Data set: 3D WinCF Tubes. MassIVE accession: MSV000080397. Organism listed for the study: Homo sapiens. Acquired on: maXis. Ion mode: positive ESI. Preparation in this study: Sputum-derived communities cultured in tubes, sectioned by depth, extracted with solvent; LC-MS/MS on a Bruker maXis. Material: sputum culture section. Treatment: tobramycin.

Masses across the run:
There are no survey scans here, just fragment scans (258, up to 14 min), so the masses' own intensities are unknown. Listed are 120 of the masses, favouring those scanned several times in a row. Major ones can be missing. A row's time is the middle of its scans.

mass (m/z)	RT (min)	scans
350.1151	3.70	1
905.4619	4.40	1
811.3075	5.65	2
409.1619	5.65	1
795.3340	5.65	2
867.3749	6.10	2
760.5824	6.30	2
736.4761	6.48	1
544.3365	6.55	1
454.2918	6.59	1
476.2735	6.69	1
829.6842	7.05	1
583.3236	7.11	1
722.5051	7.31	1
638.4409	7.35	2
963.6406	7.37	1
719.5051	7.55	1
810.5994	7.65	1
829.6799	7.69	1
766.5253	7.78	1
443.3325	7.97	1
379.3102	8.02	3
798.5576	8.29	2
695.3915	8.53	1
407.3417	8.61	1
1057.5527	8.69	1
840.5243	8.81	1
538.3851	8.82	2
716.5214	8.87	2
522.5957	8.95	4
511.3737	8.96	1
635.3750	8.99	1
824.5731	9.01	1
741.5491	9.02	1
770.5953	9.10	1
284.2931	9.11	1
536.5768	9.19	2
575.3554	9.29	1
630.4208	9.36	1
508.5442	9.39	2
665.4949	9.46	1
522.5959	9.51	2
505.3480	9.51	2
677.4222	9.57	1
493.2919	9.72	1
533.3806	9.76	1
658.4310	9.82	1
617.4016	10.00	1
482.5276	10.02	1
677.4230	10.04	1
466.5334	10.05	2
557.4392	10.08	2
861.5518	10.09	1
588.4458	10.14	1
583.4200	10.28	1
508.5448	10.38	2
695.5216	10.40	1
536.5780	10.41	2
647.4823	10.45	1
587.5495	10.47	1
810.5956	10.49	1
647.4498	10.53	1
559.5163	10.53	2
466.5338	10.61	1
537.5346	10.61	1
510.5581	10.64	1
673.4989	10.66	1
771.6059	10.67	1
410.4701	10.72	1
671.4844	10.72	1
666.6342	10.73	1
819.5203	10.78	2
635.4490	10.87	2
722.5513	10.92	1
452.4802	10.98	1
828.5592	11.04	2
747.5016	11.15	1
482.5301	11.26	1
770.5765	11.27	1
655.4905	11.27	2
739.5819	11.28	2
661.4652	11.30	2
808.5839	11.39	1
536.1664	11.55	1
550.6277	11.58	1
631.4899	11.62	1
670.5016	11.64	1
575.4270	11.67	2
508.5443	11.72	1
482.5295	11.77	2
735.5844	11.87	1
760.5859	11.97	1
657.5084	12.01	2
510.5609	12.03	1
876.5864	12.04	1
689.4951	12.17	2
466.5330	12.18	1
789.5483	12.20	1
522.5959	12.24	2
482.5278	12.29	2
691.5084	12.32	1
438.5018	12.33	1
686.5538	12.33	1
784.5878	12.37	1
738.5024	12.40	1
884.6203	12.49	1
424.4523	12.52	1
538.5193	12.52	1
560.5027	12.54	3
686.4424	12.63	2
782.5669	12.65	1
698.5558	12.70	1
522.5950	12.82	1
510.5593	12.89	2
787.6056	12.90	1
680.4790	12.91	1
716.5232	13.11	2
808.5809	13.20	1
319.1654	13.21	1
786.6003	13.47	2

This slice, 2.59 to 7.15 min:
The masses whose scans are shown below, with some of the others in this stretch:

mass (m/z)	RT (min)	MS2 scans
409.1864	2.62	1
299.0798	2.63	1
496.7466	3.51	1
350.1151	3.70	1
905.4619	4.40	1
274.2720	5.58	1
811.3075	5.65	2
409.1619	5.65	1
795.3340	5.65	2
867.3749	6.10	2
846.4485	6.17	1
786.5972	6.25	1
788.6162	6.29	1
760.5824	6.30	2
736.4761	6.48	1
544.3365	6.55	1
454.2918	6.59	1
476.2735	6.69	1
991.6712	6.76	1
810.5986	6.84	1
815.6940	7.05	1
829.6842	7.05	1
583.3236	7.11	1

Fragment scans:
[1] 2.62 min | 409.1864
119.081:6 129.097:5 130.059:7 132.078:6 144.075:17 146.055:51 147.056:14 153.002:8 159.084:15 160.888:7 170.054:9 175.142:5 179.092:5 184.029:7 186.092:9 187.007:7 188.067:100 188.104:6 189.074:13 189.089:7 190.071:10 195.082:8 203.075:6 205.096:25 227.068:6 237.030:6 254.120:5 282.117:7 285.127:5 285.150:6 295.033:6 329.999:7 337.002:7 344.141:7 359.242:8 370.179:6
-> Ion C22H25N4O4+, likely [M+H]+ of C22H24N4O4; structure open. (p = 0.84).
Fragment ions:
- 119.081: C4H11N2O2+
- 144.075: C5H10N3O2+
- 146.055: C4H8N3O3+
- 170.054: C6H8N3O3+
- 179.092: C8H11N4O+
- 186.092: C12H12NO+
- 188.067: C6H10N3O4+
- 203.075: C6H11N4O4+
- 205.096: C11H13N2O2+
- 344.141: C21H18N3O2+

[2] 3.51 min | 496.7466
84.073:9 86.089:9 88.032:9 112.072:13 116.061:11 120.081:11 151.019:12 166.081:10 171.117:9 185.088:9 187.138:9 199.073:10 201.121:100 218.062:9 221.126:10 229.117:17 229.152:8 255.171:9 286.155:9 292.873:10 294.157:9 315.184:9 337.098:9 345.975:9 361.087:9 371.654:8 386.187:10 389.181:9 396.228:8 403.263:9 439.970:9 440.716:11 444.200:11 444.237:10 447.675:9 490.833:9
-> Low-mass fragments fit 171.117 C13H15+, 120.081 C8H10N+. No formula scored well. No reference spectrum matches.

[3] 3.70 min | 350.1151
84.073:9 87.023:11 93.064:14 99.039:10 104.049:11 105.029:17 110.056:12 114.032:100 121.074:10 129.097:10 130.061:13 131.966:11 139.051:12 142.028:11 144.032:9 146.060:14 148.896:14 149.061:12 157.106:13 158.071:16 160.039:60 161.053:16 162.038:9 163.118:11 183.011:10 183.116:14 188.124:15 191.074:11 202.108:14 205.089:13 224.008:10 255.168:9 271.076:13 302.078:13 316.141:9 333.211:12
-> Tentatively Ampicillin, CC1(C)SC2C(NC(=O)C(N)c3ccccc3)C(=O)N2C1C(=O)O or a related isomer (C16H19N3O4S, [M+H]+). (p = 0.56).
Fragment ions:
- 104.049: C7H6N+
- 105.029: C2H5N2O3+
- 121.074: C7H9N2+
- 130.061: C4H8N3O2+
- 146.060: C9H8NO+
- 158.071: C9H8N3+
- 160.039: C9H6NO2+
- 162.038: C9H8NS+
- 183.011: C8H7O3S+
- 183.116: C14H15+
- 191.074: C8H15O3S+
- 202.108: C9H16NO4+

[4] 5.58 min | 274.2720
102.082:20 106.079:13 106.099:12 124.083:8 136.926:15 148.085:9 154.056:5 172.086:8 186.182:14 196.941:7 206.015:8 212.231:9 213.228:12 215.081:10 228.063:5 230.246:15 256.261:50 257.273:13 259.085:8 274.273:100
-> Tentative composition C16H36NO2+. This scan alone may not settle the call.

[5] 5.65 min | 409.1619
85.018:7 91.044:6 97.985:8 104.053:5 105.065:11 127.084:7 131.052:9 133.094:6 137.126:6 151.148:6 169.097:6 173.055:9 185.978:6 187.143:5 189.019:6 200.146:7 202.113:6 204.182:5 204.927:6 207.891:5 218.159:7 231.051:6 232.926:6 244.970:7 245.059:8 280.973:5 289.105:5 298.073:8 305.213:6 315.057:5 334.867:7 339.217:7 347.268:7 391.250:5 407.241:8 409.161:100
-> Tentative composition C22H26NaO6+. This scan alone may not settle the call.

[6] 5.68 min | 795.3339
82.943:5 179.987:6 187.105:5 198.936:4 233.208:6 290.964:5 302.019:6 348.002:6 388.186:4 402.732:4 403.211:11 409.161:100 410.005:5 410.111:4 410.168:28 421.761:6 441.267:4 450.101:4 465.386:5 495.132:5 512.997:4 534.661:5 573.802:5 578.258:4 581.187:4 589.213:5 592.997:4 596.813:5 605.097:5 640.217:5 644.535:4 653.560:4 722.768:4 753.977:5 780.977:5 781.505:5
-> Tentative composition C44H52NaO12+. Another ion of the same compound would help confirm this. (p = 0.69).
Fragment ions:
- 441.267: C20H41O10+
- 589.213: C35H34NaO7+

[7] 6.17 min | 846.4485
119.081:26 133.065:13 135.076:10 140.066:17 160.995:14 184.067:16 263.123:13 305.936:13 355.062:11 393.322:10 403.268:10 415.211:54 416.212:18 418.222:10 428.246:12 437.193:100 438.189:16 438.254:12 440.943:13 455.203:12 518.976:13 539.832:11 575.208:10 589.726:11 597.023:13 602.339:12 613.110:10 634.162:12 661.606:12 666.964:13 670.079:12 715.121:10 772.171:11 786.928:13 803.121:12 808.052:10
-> Tentative composition C48H64NO12+. Another ion of the same compound would help confirm this. (p = 0.62).
Fragment ions:
- 133.065: C9H9O+
- 403.268: C21H39O7+
- 415.211: C24H31O6+
- 416.212: C16H34NO11+
- 418.222: C23H32NO6+
- 428.246: C18H38NO10+
- 437.193: C26H29O6+
- 438.189: C25H28NO6+
- 575.208: C29H35O12+

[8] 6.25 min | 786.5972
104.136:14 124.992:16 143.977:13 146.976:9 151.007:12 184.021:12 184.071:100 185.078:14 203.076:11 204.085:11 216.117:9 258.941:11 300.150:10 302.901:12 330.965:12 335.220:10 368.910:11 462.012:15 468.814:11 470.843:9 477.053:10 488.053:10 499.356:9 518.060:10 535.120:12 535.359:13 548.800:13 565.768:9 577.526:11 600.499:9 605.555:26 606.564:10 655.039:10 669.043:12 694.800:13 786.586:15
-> Tentative composition C44H85NO8P+.

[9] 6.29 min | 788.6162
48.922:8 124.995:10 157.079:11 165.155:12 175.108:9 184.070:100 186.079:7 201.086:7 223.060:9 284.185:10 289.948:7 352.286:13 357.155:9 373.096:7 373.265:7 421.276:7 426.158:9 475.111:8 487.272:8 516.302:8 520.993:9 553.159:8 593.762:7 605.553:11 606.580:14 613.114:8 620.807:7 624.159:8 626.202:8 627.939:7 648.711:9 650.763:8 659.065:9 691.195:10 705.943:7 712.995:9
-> Tentative composition C44H87NO8P+.

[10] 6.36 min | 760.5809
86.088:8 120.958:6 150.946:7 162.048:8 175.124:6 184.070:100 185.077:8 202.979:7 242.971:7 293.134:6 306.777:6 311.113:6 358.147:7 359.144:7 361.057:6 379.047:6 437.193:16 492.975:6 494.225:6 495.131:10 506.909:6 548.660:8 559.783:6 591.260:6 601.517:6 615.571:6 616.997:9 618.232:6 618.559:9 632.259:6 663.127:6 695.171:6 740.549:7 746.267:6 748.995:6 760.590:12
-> Tentative composition C42H83NO8P+.

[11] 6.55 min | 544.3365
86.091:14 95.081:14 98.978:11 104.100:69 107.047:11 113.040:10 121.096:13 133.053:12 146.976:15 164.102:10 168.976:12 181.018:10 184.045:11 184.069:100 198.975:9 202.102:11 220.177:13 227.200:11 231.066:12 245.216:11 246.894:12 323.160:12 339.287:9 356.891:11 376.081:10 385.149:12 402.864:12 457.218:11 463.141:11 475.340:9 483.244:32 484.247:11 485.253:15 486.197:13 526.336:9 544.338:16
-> Tentative composition C26H52NNaO7P+. Much of the strong signal is not assigned to this ion.

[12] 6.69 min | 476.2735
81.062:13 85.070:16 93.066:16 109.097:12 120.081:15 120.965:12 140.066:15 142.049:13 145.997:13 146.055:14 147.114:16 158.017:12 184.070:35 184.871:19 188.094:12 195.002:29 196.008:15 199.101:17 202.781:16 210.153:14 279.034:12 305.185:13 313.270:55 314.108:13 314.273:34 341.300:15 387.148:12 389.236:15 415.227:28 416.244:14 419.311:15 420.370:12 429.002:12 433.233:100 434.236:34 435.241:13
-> Tentatively the lipid LPE 16:0 (C21H44NO7P, [M+Na]+). (p = 0.52).
Fragment ions:
- 120.081: C8H10N+
- 142.049: C6H8NO3+
- 145.997: C2H6NNaO3P+
- 195.002: C3H9NaO6P+
- 313.270: C19H37O3+
- 433.233: C19H39NaO7P+ (loss of C2H5N)

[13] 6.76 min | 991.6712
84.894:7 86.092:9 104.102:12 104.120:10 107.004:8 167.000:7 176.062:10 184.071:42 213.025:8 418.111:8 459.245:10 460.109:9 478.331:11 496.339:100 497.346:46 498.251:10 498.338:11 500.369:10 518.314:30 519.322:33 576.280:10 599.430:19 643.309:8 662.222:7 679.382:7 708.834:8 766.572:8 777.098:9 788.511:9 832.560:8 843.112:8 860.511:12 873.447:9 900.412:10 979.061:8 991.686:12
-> Composition C48H101N2O14P2+; not identified further. This scan alone may not settle the call. (p = 0.95)

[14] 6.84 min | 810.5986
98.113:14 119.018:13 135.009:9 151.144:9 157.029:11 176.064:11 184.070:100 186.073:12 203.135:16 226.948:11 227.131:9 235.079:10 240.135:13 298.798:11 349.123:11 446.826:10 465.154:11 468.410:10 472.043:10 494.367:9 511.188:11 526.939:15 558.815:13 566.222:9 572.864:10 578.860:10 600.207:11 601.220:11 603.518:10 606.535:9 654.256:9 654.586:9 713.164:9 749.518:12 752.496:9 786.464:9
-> Tentative composition C46H85NO8P+. Much of the strong signal is not assigned to this ion.

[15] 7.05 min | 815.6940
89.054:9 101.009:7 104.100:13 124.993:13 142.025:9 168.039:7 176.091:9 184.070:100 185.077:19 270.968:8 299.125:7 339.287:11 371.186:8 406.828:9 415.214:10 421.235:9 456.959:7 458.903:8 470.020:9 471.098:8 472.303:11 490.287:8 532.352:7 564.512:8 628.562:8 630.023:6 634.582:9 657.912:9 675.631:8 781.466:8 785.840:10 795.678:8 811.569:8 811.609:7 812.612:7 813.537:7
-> Tentative composition C47H96N2O6P+.

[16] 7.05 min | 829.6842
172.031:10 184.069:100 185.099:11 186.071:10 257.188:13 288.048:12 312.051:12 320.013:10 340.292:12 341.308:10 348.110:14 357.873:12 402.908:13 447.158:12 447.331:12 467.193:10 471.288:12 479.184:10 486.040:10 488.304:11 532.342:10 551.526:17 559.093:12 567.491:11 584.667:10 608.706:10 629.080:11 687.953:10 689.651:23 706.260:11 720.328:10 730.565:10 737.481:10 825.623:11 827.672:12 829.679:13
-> Tentative composition C47H94N2O7P+. This scan alone may not settle the call.

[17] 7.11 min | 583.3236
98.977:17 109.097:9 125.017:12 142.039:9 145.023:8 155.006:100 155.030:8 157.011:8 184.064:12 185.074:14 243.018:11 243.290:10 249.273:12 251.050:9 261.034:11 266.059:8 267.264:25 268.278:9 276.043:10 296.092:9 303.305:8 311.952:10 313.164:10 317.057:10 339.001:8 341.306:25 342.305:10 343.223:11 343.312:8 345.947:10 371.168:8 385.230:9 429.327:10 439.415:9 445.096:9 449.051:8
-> Tentative composition C27H52O11P+. Another ion of the same compound would help confirm this. Much of the strong signal is not assigned to this ion.

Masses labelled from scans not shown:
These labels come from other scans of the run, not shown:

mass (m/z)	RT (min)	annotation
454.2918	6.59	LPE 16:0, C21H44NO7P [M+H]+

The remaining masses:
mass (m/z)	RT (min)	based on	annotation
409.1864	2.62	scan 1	probably C22H24N4O4 [M+H]+
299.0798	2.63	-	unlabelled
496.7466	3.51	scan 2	unlabelled
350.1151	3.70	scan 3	tentatively Ampicillin or an isomer, C16H19N3O4S [M+H]+
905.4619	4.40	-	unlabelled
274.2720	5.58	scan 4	tentatively C16H36NO2+
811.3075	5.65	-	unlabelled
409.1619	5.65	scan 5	tentatively C22H26NaO6+
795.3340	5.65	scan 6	tentatively C44H52NaO12+
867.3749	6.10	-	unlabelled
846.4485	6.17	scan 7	tentatively C48H64NO12+
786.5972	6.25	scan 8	tentatively C44H85NO8P+
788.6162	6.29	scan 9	tentatively C44H87NO8P+
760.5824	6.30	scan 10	tentatively C42H83NO8P+
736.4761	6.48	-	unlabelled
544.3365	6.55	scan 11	tentatively C26H52NNaO7P+ (the spectrum may be mixed)
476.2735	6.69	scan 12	tentatively LPE 16:0, C21H44NO7P [M+Na]+
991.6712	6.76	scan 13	probably C48H101N2O14P2+
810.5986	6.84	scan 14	tentatively C46H85NO8P+ (the spectrum may be mixed)
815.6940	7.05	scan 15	tentatively C47H96N2O6P+
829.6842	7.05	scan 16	tentatively C47H94N2O7P+
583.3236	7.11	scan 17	tentatively C27H52O11P+ (the spectrum may be mixed)